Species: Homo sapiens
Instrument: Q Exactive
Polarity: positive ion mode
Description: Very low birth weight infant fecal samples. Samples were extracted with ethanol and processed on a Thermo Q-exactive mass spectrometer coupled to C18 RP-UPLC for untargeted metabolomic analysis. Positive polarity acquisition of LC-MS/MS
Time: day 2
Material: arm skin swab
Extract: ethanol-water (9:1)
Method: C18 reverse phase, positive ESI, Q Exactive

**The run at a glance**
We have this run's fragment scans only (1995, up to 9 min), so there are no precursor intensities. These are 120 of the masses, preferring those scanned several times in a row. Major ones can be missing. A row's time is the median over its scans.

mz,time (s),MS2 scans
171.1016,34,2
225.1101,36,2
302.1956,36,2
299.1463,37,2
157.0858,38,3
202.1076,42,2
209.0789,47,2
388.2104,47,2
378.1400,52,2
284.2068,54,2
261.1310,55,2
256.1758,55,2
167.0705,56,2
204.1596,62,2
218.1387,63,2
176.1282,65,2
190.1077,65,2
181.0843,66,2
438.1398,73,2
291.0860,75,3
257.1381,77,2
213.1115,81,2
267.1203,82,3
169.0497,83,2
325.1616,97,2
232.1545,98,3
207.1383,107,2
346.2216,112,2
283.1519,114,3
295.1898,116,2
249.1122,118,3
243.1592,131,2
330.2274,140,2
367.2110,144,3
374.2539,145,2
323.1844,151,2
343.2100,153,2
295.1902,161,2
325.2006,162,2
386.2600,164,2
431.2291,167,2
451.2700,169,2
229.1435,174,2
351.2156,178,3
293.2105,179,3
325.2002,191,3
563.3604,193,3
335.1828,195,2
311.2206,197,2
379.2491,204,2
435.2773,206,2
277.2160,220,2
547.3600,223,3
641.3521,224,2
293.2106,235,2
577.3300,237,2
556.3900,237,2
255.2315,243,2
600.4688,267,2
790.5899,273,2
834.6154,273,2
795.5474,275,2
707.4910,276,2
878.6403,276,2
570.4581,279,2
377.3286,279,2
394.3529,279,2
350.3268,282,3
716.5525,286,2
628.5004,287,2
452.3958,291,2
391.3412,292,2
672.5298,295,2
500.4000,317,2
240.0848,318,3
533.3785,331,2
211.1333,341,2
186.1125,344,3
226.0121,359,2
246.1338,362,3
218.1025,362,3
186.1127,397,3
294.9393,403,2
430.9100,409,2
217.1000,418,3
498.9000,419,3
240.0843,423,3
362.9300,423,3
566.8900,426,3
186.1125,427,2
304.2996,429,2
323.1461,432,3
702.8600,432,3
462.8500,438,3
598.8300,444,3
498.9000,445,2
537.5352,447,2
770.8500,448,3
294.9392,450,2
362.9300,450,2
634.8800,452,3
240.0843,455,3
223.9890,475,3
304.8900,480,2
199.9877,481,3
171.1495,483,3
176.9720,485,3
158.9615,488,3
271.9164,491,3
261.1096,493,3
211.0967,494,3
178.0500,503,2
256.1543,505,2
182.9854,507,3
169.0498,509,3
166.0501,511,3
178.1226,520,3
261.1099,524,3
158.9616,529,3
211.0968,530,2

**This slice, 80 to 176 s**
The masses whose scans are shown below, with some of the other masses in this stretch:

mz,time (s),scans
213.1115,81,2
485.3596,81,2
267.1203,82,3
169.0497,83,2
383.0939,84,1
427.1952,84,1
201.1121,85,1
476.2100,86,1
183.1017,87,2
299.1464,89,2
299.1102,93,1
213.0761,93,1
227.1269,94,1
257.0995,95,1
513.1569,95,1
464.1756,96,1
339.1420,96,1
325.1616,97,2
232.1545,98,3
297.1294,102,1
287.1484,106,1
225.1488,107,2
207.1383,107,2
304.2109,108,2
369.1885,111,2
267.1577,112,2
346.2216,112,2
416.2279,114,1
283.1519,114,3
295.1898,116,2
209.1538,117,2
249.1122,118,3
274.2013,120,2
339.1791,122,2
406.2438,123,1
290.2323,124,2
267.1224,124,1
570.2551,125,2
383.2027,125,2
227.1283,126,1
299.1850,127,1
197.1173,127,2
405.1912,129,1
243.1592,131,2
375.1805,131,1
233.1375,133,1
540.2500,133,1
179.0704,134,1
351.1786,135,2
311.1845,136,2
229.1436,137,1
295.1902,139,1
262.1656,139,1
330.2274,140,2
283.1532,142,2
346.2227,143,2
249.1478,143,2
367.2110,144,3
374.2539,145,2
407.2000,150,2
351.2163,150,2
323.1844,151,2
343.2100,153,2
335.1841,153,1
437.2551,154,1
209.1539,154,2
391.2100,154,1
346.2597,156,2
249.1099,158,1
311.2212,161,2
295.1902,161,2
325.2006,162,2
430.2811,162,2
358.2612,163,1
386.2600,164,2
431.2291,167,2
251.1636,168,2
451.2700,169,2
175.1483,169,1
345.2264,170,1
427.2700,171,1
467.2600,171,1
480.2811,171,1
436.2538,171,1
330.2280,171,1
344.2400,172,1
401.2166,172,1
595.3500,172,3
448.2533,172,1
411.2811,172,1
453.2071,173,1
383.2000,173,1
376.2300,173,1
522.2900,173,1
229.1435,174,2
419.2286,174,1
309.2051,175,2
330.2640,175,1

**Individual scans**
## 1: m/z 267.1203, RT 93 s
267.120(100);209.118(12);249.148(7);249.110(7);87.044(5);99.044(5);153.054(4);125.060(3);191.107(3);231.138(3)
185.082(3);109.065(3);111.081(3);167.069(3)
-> Ion C12H20NaO5+, likely [M+Na]+ of C12H20O5; structure open. A better scan would help confirm this. Confidence 0.70.
Peak assignments:
  m/z 267.120 C12H20NaO5+ (precursor)
  m/z 249.110 C12H18NaO4+ loss of H2O
  m/z 209.118 C12H17O3+
  m/z 191.107 C12H15O2+
  m/z 185.082 C9H13O4+ loss of C3H7NaO
  m/z 167.069 C9H11O3+
  m/z 153.054 C8H9O3+
  m/z 125.060 C7H9O2+ loss of C5H11NaO3
  m/z 111.081 C7H11O+ loss of C5H9NaO4
  m/z 109.065 C7H9O+ loss of C5H11NaO4
  m/z 99.044 C5H7O2+ loss of C7H13NaO3
  m/z 87.044 C4H7O2+ loss of C8H13NaO3

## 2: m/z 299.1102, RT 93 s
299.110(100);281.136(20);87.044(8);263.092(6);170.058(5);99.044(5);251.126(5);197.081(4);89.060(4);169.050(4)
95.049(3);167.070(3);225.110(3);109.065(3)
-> Losses from the precursor: C2H2O3 to 225.110, C5H8O4 to 167.070. Small ions: 89.060 C4H9O2+, 87.044 C4H7O2+. No confident formula. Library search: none.

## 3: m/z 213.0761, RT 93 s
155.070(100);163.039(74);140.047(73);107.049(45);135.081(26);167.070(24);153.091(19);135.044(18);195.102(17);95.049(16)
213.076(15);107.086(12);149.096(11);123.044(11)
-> [M+H]+ of C10H12O5; best candidate, uncertain: Danielone, COc1cc(C(=O)CO)cc(OC)c1O. Confidence 0.65.
Chance of each structure for C10H12O5 [M+H]+:
  Danielone, COc1cc(C(=O)CO)cc(OC)c1O (0.65)
  not listed (0.35)
Peak assignments:
  m/z 213.076 C10H13O5+ (precursor)
  m/z 167.070 C9H11O3+ loss of CH2O2
  m/z 163.039 C9H7O3+
  m/z 155.070 C8H11O3+ loss of C2H2O2
  m/z 140.047 C7H8O3+•
  m/z 135.081 C9H11O+ loss of CH2O4
  m/z 135.044 C8H7O2+ loss of C2H6O3
  m/z 123.044 C7H7O2+ loss of C3H6O3
  m/z 107.086 C8H11+ loss of C2H2O5
  m/z 107.049 C7H7O+ loss of C3H6O4
  m/z 95.049 C6H7O+ loss of C4H6O4

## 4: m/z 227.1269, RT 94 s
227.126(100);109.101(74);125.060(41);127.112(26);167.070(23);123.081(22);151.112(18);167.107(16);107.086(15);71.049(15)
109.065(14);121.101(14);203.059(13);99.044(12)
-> Losses from the precursor: C2H4O2 to 167.107. Ranked ion formulas (unconfirmed): C12H19O4+ 0.85. The first would be C12H18O4 as [M+H]+. Under C12H19O4+: peaks explained: 167.107 C10H15O2+, 167.070 C9H11O3+, 151.112 C10H15O+, 127.112 C8H15O+, 125.060 C7H9O2+, 109.101 C8H13+, 109.065 C7H9O+, 107.086 C8H11+, 99.044 C5H7O2+, 71.049 C4H7O+. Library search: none. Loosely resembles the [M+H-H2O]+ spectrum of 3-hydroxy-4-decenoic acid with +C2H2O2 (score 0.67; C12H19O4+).

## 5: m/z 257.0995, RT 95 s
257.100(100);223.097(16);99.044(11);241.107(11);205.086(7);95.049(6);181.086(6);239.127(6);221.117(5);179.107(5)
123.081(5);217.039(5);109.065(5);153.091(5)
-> No confident formula. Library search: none.

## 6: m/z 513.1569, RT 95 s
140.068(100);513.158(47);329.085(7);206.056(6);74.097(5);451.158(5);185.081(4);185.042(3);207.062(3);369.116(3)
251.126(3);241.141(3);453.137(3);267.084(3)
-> Ion C21H30NaO13+, likely [M+Na]+ of C21H30O13; structure open. Some main peaks are unassigned, so the spectrum may be mixed.

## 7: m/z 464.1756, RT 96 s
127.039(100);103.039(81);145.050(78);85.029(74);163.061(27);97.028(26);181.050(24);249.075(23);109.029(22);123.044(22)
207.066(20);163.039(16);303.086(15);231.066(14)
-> [M+NH4]+ of C19H26O12; a weak lead is COc1cc(OC2OC(COC(=O)CC(C)(O)CC(=O)O)C(O)C(O)C2O)ccc1O or something close to it. Confidence 0.50.
Chance of each structure for C19H26O12 [M+NH4]+:
  COc1cc(OC2OC(COC(=O)CC(C)(O)CC(=O)O)C(O)C(O)C2O)ccc1O (0.28)
  not listed (0.72)
Peak assignments:
  m/z 303.086 C16H15O6+
  m/z 249.075 C13H13O5+
  m/z 231.066 C13H11O4+
  m/z 207.066 C11H11O4+
  m/z 181.050 C9H9O4+
  m/z 163.061 C6H11O5+
  m/z 163.039 C9H7O3+
  m/z 145.050 C6H9O4+
  m/z 127.039 C6H7O3+
  m/z 123.044 C7H7O2+
  m/z 109.029 C6H5O2+
  m/z 103.039 C4H7O3+
  m/z 97.028 C5H5O2+
  m/z 85.029 C4H5O2+

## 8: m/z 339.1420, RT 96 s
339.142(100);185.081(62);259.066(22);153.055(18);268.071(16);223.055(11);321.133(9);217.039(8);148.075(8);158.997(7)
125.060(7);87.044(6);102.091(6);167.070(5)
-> Ion C15H24NaO7+, likely [M+Na]+ of C15H24O7; structure open. A better scan would help confirm this. Confidence 0.76.
Peak assignments:
  m/z 339.142 C15H24NaO7+ (precursor)
  m/z 321.133 C15H22NaO6+ loss of H2O
  m/z 185.081 C9H13O4+ loss of C6H11NaO3
  m/z 167.070 C9H11O3+ loss of C6H13NaO4
  m/z 153.055 C8H9O3+ loss of C7H15NaO4
  m/z 125.060 C7H9O2+
  m/z 87.044 C4H7O2+

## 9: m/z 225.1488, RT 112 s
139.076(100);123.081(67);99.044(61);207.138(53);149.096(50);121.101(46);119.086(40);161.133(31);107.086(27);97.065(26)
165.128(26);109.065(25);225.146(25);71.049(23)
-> Composition C13H21O3+; not identified further. Confidence 1.00.
Peak assignments:
  m/z 225.146 C13H21O3+ (precursor)
  m/z 207.138 C13H19O2+ loss of H2O
  m/z 165.128 C11H17O+ loss of C2H4O2
  m/z 161.133 C12H17+ loss of CH2O2 + H2O
  m/z 149.096 C10H13O+ loss of C3H8O2
  m/z 139.076 C8H11O2+ loss of C5H10O
  m/z 119.086 C9H11+ loss of C4H10O3
  m/z 109.065 C7H9O+ loss of C6H12O2
  m/z 107.086 C8H11+ loss of C5H10O3
  m/z 99.044 C5H7O2+ loss of C8H14O
  m/z 97.065 C6H9O+ loss of C7H12O2
  m/z 71.049 C4H7O+ loss of C9H14O2

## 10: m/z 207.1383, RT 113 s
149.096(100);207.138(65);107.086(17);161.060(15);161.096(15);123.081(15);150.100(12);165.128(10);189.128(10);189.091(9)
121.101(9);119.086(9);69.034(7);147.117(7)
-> Composition C13H19O2+; not identified further. Confidence 1.00.
Peak assignments:
  m/z 207.138 C13H19O2+ (precursor)
  m/z 189.128 C13H17O+ loss of H2O
  m/z 165.128 C11H17O+ loss of C2H2O
  m/z 161.096 C11H13O+ loss of C2H6O
  m/z 149.096 C10H13O+ loss of C3H6O
  m/z 147.117 C11H15+ loss of C2H4O2
  m/z 119.086 C9H11+ loss of C4H8O2
  m/z 107.086 C8H11+ loss of C5H8O2
  m/z 69.034 C4H5O+ loss of C9H14O

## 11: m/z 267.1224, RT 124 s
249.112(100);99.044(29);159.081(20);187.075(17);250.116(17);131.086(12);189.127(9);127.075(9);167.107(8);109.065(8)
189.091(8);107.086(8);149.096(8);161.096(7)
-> Ion C14H19O5+, likely [M+H]+ of C14H18O5; structure open. Confidence 0.90.
Peak assignments:
  m/z 249.112 C14H17O4+ loss of H2O
  m/z 189.127 C13H17O+ loss of CH2O4
  m/z 189.091 C12H13O2+ loss of C2H6O3
  m/z 187.075 C12H11O2+
  m/z 167.107 C10H15O2+ loss of C4H4O3
  m/z 161.096 C11H13O+ loss of C3H6O4
  m/z 159.081 C11H11O+ loss of C3H8O4
  m/z 149.096 C10H13O+ loss of C4H6O4
  m/z 131.086 C10H11+ loss of C4H8O5
  m/z 127.075 C7H11O2+ loss of C7H8O3
  m/z 109.065 C7H9O+ loss of C7H10O4
  m/z 107.086 C8H11+ loss of C6H8O5
  m/z 99.044 C5H7O2+ loss of C9H12O3

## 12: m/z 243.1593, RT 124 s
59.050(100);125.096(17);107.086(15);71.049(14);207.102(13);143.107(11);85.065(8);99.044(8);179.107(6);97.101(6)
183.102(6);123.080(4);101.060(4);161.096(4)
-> Composition C13H23O4+; not identified further. Confidence 0.96.
Peak assignments:
  m/z 183.102 C10H15O3+ loss of C3H8O
  m/z 179.107 C11H15O2+
  m/z 161.096 C11H13O+
  m/z 143.107 C8H15O2+ loss of C5H8O2
  m/z 107.086 C8H11+ loss of C5H12O4
  m/z 101.060 C5H9O2+ loss of C8H14O2
  m/z 99.044 C5H7O2+ loss of C8H16O2
  m/z 97.101 C7H13+ loss of C6H10O4
  m/z 85.065 C5H9O+ loss of C8H14O3
  m/z 71.049 C4H7O+ loss of C9H16O3
  m/z 59.050 C3H7O+ loss of C10H16O3

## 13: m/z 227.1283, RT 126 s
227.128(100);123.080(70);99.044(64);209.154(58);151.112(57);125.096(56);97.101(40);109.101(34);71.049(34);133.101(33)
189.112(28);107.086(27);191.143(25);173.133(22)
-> Composition C12H19O4+; not identified further. Confidence 0.98.
Peak assignments:
  m/z 227.128 C12H19O4+ (precursor)
  m/z 189.112 C9H17O4+ loss of C3H2
  m/z 151.112 C10H15O+ loss of C2H4O3
  m/z 133.101 C10H13+ loss of C2H6O4
  m/z 109.101 C8H13+ loss of C4H6O4
  m/z 107.086 C8H11+ loss of C4H8O4
  m/z 99.044 C5H7O2+ loss of C7H12O2
  m/z 97.101 C7H13+ loss of C5H6O4
  m/z 71.049 C4H7O+ loss of C8H12O3

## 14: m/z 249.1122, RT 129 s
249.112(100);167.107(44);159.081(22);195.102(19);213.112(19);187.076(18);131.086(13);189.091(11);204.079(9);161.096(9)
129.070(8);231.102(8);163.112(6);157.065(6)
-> Composition C14H17O4+; not identified further. Confidence 1.00.
Peak assignments:
  m/z 249.112 C14H17O4+ (precursor)
  m/z 231.102 C14H15O3+ loss of H2O
  m/z 204.079 C12H12O3+•
  m/z 195.102 C11H15O3+ loss of C3H2O
  m/z 189.091 C12H13O2+ loss of C2H4O2
  m/z 187.076 C12H11O2+ loss of C2H6O2
  m/z 167.107 C10H15O2+ loss of C4H2O2
  m/z 163.112 C11H15O+ loss of C3H2O3
  m/z 161.096 C11H13O+ loss of C3H4O3
  m/z 159.081 C11H11O+ loss of C3H6O3
  m/z 157.065 C11H9O+ loss of C3H8O3
  m/z 131.086 C10H11+ loss of C4H6O4
  m/z 129.070 C10H9+ loss of C4H8O4

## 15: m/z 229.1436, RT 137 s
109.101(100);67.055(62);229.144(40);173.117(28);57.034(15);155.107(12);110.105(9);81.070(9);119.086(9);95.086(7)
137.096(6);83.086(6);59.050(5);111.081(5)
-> Ion C12H21O4+, likely [M+H]+ of C12H20O4; structure open. Confidence 0.96.
Peak assignments:
  m/z 229.144 C12H21O4+ (precursor)
  m/z 173.117 C9H17O3+ loss of C3H4O
  m/z 155.107 C9H15O2+ loss of C3H6O2
  m/z 137.096 C9H13O+ loss of C3H8O3
  m/z 119.086 C9H11+
  m/z 111.081 C7H11O+ loss of C5H10O3
  m/z 109.101 C8H13+ loss of C4H8O4
  m/z 95.086 C7H11+ loss of C5H10O4
  m/z 83.086 C6H11+ loss of C6H10O4
  m/z 81.070 C6H9+ loss of C6H12O4
  m/z 67.055 C5H7+ loss of C7H14O4
  m/z 59.050 C3H7O+ loss of C9H14O3
  m/z 57.034 C3H5O+ loss of C9H16O3

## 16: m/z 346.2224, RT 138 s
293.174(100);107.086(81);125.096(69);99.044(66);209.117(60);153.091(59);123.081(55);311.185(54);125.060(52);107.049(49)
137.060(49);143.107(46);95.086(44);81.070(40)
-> Ion C17H32NO6+, likely [M+NH4]+ of C17H28O6; structure open. Confidence 0.97.
Peak assignments:
  m/z 311.185 C17H27O5+ loss of H2O + NH3
  m/z 293.174 C17H25O4+ loss of 2 H2O + NH3
  m/z 153.091 C9H13O2+ loss of C8H19NO4
  m/z 143.107 C8H15O2+
  m/z 137.060 C8H9O2+
  m/z 125.060 C7H9O2+
  m/z 107.086 C8H11+
  m/z 107.049 C7H7O+
  m/z 99.044 C5H7O2+
  m/z 95.086 C7H11+
  m/z 81.070 C6H9+

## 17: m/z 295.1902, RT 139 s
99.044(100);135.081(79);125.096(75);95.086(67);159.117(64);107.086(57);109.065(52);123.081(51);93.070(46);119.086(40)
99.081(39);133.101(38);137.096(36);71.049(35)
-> Ion C17H27O4+, likely [M+H]+ of C17H26O4; structure open. Confidence 0.82.
Peak assignments:
  m/z 159.117 C12H15+ loss of C5H12O4
  m/z 137.096 C9H13O+ loss of C8H14O3
  m/z 135.081 C9H11O+ loss of C8H16O3
  m/z 133.101 C10H13+ loss of C7H14O4
  m/z 119.086 C9H11+ loss of C8H16O4
  m/z 109.065 C7H9O+ loss of C10H18O3
  m/z 107.086 C8H11+ loss of C9H16O4
  m/z 99.081 C6H11O+ loss of C11H16O3
  m/z 99.044 C5H7O2+ loss of C12H20O2
  m/z 95.086 C7H11+
  m/z 93.070 C7H9+
  m/z 71.049 C4H7O+

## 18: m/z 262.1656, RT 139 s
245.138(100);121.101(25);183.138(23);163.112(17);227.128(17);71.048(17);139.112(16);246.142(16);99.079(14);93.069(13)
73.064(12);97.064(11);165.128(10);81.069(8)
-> Ion C12H24NO5+, likely [M+NH4]+ of C12H20O5; structure open. Confidence 0.98.
Peak assignments:
  m/z 245.138 C12H21O5+ loss of NH3
  m/z 227.128 C12H19O4+ loss of H2O + NH3
  m/z 183.138 C11H19O2+ loss of CH5NO3
  m/z 165.128 C11H17O+
  m/z 163.112 C11H15O+
  m/z 139.112 C9H15O+ loss of C3H9NO4
  m/z 73.064 C4H9O+ loss of C8H15NO4
  m/z 71.048 C4H7O+ loss of C8H17NO4

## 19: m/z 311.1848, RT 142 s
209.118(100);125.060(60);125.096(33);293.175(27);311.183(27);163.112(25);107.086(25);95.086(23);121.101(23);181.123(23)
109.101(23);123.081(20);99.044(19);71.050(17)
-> Composition C17H27O5+; not identified further. Another ion of the same compound would help confirm this. Confidence 0.96.
Peak assignments:
  m/z 311.183 C17H27O5+ (precursor)
  m/z 293.175 C17H25O4+ loss of H2O
  m/z 209.118 C12H17O3+ loss of C5H10O2
  m/z 181.123 C11H17O2+ loss of C6H10O3
  m/z 163.112 C11H15O+ loss of C6H12O4
  m/z 125.060 C7H9O2+ loss of C10H18O3
  m/z 109.101 C8H13+
  m/z 107.086 C8H11+
  m/z 99.044 C5H7O2+
  m/z 95.086 C7H11+
  m/z 71.050 C4H7O+

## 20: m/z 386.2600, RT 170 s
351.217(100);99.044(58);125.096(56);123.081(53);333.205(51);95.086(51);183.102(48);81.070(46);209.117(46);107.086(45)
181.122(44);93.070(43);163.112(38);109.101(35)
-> Small ions: 109.101 C8H13+, 107.086 C8H11+, 95.086 C7H11+, 93.070 C7H9+, 81.070 C6H9+. No confident formula. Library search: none.

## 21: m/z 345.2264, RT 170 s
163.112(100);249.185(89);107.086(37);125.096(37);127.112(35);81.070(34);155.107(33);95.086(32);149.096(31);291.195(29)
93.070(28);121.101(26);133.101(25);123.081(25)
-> Best ion formula, uncertain: C18H33O6+. Confidence 0.81.
Peak assignments:
  m/z 291.195 C18H27O3+ loss of 3 H2O
  m/z 249.185 C16H25O2+
  m/z 163.112 C11H15O+
  m/z 155.107 C9H15O2+ loss of C9H18O4
  m/z 149.096 C10H13O+
  m/z 133.101 C10H13+
  m/z 127.112 C8H15O+
  m/z 107.086 C8H11+
  m/z 95.086 C7H11+
  m/z 93.070 C7H9+
  m/z 81.070 C6H9+

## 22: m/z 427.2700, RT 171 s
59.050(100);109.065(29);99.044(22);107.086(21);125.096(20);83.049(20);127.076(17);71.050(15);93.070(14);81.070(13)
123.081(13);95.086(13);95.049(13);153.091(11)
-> Small ions: 107.086 C8H11+, 95.086 C7H11+, 93.070 C7H9+, 81.070 C6H9+, 71.050 C4H7O+, 59.050 C3H7O+. Ranked ion formulas (unconfirmed): C23H39O7+ 0.50. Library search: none. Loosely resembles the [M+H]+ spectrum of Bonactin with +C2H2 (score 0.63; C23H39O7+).

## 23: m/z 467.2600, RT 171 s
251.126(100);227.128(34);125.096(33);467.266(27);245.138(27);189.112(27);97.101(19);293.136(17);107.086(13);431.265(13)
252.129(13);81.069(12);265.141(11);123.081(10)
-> Best ion formula, uncertain: C23H40NaO8+. The call may need more than this one scan. Confidence 0.58.
Peak assignments:
  m/z 467.266 C23H40NaO8+ (precursor)
  m/z 431.265 C22H39O8+ loss of CHNa
  m/z 293.136 C14H22NaO5+ loss of C9H18O3
  m/z 265.141 C13H22NaO4+
  m/z 251.126 C12H20NaO4+
  m/z 245.138 C12H21O5+
  m/z 227.128 C12H19O4+
  m/z 189.112 C9H17O4+
  m/z 107.086 C8H11+
  m/z 97.101 C7H13+
  m/z 81.069 C6H9+

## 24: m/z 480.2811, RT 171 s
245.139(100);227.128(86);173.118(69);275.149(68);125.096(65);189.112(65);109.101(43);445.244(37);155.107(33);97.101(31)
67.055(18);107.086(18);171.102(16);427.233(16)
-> Best ion formula, uncertain: C22H42NO10+.
Peak assignments:
  m/z 445.244 C22H37O9+ loss of H2O + NH3
  m/z 427.233 C22H35O8+ loss of 2 H2O + NH3
  m/z 275.149 C13H23O6+
  m/z 245.139 C12H21O5+
  m/z 227.128 C12H19O4+
  m/z 189.112 C9H17O4+
  m/z 173.118 C9H17O3+
  m/z 171.102 C9H15O3+
  m/z 155.107 C9H15O2+
  m/z 109.101 C8H13+
  m/z 107.086 C8H11+
  m/z 97.101 C7H13+
  m/z 67.055 C5H7+

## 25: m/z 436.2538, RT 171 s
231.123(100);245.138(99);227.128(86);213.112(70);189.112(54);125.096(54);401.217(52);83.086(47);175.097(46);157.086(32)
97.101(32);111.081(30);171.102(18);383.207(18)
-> Best ion formula, uncertain: C20H38NO9+.
Peak assignments:
  m/z 401.217 C20H33O8+ loss of H2O + NH3
  m/z 383.207 C20H31O7+ loss of 2 H2O + NH3
  m/z 245.138 C12H21O5+ loss of C8H17NO4
  m/z 231.123 C11H19O5+
  m/z 227.128 C12H19O4+
  m/z 213.112 C11H17O4+
  m/z 189.112 C9H17O4+
  m/z 175.097 C8H15O4+
  m/z 171.102 C9H15O3+
  m/z 157.086 C8H13O3+
  m/z 111.081 C7H11O+
  m/z 97.101 C7H13+
  m/z 83.086 C6H11+

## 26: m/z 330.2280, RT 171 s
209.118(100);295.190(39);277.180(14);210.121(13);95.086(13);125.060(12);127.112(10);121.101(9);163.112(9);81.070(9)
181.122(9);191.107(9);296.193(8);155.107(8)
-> Ion C17H32NO5+, likely [M+NH4]+ of C17H28O5; structure open. Some main peaks are unassigned, so the spectrum may be mixed.

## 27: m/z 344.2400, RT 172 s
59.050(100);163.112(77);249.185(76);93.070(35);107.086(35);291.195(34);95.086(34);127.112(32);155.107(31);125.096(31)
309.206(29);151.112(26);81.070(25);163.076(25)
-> Small ions: 107.086 C8H11+, 95.086 C7H11+, 93.070 C7H9+, 81.070 C6H9+, 59.050 C3H7O+. No confident formula. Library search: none.

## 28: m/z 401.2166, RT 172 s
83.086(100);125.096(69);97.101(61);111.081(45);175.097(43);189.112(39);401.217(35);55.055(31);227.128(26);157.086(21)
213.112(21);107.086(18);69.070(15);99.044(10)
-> Best ion formula, uncertain: C20H33O8+. Confidence 0.70.
Peak assignments:
  m/z 401.217 C20H33O8+ (precursor)
  m/z 227.128 C12H19O4+ loss of C8H14O4
  m/z 213.112 C11H17O4+ loss of C9H16O4
  m/z 189.112 C9H17O4+
  m/z 175.097 C8H15O4+
  m/z 157.086 C8H13O3+
  m/z 111.081 C7H11O+
  m/z 107.086 C8H11+
  m/z 99.044 C5H7O2+
  m/z 97.101 C7H13+
  m/z 83.086 C6H11+
  m/z 69.070 C5H9+
  m/z 55.055 C4H7+

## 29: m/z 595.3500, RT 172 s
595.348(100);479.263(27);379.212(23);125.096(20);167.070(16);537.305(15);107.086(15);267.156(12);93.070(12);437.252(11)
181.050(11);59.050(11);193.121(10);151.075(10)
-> Small ions: 107.086 C8H11+, 93.070 C7H9+, 59.050 C3H7O+. No confident formula. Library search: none.

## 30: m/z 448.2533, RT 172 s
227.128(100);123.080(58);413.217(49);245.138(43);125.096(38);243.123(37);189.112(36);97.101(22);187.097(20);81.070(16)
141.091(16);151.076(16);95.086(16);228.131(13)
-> Best ion formula, uncertain: C21H38NO9+.
Peak assignments:
  m/z 413.217 C21H33O8+ loss of H2O + NH3
  m/z 245.138 C12H21O5+
  m/z 243.123 C12H19O5+
  m/z 227.128 C12H19O4+
  m/z 189.112 C9H17O4+
  m/z 187.097 C9H15O4+
  m/z 151.076 C9H11O2+
  m/z 141.091 C8H13O2+
  m/z 97.101 C7H13+
  m/z 95.086 C7H11+
  m/z 81.070 C6H9+

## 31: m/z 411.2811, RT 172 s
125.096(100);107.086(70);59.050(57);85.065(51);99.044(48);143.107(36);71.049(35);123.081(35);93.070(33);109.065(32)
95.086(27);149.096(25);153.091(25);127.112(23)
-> Small ions: 107.086 C8H11+, 95.086 C7H11+, 93.070 C7H9+, 59.050 C3H7O+. No confident formula. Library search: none.

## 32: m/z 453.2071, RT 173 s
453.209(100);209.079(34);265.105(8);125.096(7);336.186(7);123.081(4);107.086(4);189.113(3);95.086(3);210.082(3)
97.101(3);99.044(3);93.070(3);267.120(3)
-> Ion C21H34NaO9+, likely [M+Na]+ of C21H34O9; structure open. Confidence 0.86.
Peak assignments:
  m/z 453.209 C21H34NaO9+ (precursor)
  m/z 267.120 C12H20NaO5+ loss of C9H14O4
  m/z 265.105 C12H18NaO5+ loss of C9H16O4
  m/z 209.079 C9H14NaO4+
  m/z 189.113 C9H17O4+
  m/z 107.086 C8H11+
  m/z 99.044 C5H7O2+
  m/z 97.101 C7H13+
  m/z 95.086 C7H11+
  m/z 93.070 C7H9+

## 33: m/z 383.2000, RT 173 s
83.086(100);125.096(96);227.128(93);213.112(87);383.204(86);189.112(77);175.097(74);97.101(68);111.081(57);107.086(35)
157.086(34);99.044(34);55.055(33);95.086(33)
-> Small ions: 107.086 C8H11+, 97.101 C7H13+, 95.086 C7H11+, 83.086 C6H11+, 55.055 C4H7+. Ranked ion formulas (unconfirmed): C19H31N2O4S+ 0.22. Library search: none.

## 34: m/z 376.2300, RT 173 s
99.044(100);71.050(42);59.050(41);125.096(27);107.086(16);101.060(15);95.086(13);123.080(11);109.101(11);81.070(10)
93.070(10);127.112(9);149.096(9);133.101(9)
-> Ranked ion formulas (unconfirmed): C16H35NNaO7+ 0.51; C22H34NO2S+ 0.48. The first would be C16H35NO7 as [M+Na]+. Under C16H35NNaO7+: fragment formulas: 149.096 C10H13O+, 133.101 C10H13+, 127.112 C8H15O+, 109.101 C8H13+, 107.086 C8H11+, 101.060 C5H9O2+, 99.044 C5H7O2+, 95.086 C7H11+, 93.070 C7H9+, 81.070 C6H9+, 71.050 C4H7O+, 59.050 C3H7O+. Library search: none.

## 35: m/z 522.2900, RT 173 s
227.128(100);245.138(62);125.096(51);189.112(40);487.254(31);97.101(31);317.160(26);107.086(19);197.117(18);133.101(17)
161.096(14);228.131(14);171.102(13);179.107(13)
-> Best ion formula, uncertain: C24H44NO11+.
Peak assignments:
  m/z 487.254 C24H39O10+ loss of H2O + NH3
  m/z 317.160 C15H25O7+
  m/z 245.138 C12H21O5+
  m/z 227.128 C12H19O4+
  m/z 197.117 C11H17O3+
  m/z 189.112 C9H17O4+
  m/z 179.107 C11H15O2+
  m/z 171.102 C9H15O3+
  m/z 161.096 C11H13O+
  m/z 133.101 C10H13+
  m/z 107.086 C8H11+
  m/z 97.101 C7H13+

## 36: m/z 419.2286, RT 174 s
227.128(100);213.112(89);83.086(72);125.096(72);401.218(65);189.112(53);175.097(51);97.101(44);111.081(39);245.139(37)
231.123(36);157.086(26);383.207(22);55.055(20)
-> Best ion formula, uncertain: C20H35O9+.
Peak assignments:
  m/z 401.218 C20H33O8+ loss of H2O
  m/z 383.207 C20H31O7+ loss of 2 H2O
  m/z 245.139 C12H21O5+ loss of C8H14O4
  m/z 231.123 C11H19O5+ loss of C9H16O4
  m/z 227.128 C12H19O4+ loss of C8H16O5
  m/z 213.112 C11H17O4+
  m/z 189.112 C9H17O4+
  m/z 175.097 C8H15O4+
  m/z 157.086 C8H13O3+
  m/z 111.081 C7H11O+
  m/z 97.101 C7H13+
  m/z 83.086 C6H11+
  m/z 55.055 C4H7+

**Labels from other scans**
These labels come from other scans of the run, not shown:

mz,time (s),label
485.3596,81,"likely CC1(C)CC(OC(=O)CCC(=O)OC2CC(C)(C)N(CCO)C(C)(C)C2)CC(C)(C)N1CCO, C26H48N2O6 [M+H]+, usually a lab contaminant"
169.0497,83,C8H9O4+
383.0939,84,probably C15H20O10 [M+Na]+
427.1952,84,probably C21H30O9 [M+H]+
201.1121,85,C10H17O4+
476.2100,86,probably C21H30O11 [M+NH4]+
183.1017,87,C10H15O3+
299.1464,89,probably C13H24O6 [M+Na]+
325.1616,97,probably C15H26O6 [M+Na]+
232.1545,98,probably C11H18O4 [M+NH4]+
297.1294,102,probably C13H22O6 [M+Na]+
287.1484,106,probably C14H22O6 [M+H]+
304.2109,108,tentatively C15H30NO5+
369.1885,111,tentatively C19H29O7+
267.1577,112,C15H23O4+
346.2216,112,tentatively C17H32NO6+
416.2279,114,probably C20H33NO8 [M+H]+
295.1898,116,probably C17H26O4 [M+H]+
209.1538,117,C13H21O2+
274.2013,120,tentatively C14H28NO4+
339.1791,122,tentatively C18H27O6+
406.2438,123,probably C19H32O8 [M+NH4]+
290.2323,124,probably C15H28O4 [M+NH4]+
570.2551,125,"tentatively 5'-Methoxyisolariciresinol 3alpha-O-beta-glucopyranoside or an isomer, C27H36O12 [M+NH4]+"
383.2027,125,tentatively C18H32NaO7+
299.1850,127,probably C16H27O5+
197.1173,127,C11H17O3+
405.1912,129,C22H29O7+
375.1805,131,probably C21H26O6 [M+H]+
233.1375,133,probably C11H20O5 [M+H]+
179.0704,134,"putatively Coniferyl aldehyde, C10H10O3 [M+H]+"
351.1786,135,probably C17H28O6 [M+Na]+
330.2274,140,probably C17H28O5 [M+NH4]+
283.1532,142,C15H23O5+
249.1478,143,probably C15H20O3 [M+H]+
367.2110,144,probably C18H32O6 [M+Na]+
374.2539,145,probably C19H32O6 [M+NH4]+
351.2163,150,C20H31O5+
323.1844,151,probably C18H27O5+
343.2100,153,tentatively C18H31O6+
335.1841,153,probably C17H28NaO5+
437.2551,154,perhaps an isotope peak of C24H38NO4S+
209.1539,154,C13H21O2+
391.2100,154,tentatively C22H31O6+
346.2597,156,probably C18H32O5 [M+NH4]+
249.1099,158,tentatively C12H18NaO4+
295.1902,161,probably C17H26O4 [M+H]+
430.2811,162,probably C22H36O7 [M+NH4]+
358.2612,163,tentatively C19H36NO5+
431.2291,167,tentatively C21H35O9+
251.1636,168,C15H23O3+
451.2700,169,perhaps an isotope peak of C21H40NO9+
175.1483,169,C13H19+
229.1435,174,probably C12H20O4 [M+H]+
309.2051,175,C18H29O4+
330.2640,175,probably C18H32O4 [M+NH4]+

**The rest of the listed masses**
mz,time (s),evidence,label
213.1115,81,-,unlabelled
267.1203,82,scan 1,probably C12H20O5 [M+Na]+
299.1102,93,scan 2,unlabelled
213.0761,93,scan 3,"tentatively Danielone, C10H12O5 [M+H]+"
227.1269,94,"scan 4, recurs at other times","unlabelled (perhaps background, or a peak's tail)"
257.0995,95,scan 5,unlabelled
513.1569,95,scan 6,probably C21H30O13 [M+Na]+ (the spectrum may be mixed)
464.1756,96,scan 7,"tentatively COc1cc(OC2OC(COC(=O)CC(C)(O)CC(=O)O)C(O)C(O)C2O)ccc1O or an isomer, C19H26O12 [M+NH4]+"
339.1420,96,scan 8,probably C15H24O7 [M+Na]+
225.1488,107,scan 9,C13H21O3+
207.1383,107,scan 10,C13H19O2+
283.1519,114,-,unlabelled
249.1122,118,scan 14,C14H17O4+
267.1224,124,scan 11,probably C14H18O5 [M+H]+
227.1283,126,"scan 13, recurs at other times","C12H19O4+ (perhaps background, or a peak's tail)"
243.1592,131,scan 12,C13H23O4+
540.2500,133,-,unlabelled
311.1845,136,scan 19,probably C17H27O5+
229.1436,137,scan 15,probably C12H20O4 [M+H]+
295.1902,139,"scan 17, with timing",probably [M+H-H2O]+ of the molecule that gives 330.2274 (C17H28O5)
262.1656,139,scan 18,probably C12H20O5 [M+NH4]+
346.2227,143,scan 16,probably C17H28O6 [M+NH4]+
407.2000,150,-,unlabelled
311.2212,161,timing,probably [M+H-H2O]+ of the molecule that gives 346.2597 (C18H32O5)
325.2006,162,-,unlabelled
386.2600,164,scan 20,unlabelled
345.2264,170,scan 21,tentatively C18H33O6+
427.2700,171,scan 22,unlabelled
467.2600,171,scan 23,tentatively C23H40NaO8+
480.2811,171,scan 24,tentatively C22H42NO10+
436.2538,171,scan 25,tentatively C20H38NO9+
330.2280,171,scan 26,probably C17H28O5 [M+NH4]+ (the spectrum may be mixed)
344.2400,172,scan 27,unlabelled
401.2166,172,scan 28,tentatively C20H33O8+
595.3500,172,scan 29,unlabelled
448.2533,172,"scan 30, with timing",probably [M+NH4]+ of the molecule that gives 453.2071 (C21H34O9)
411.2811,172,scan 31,unlabelled
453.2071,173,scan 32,probably C21H34O9 [M+Na]+
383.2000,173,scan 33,unlabelled
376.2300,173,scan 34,unlabelled
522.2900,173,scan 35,tentatively C24H44NO11+
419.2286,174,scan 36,tentatively C20H35O9+

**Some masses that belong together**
- At 140 s, 2 masses probably come from one molecule, C17H28O5: 330.2274 [M+NH4]+ and 295.1902 [M+H-H2O]+.
- At 156 s, 2 masses probably come from one molecule, C18H32O5: 346.2597 [M+NH4]+ and 311.2212 [M+H-H2O]+.
- At 173 s, 2 masses probably come from one molecule, C21H34O9: 453.2071 [M+Na]+ and 448.2533 [M+NH4]+.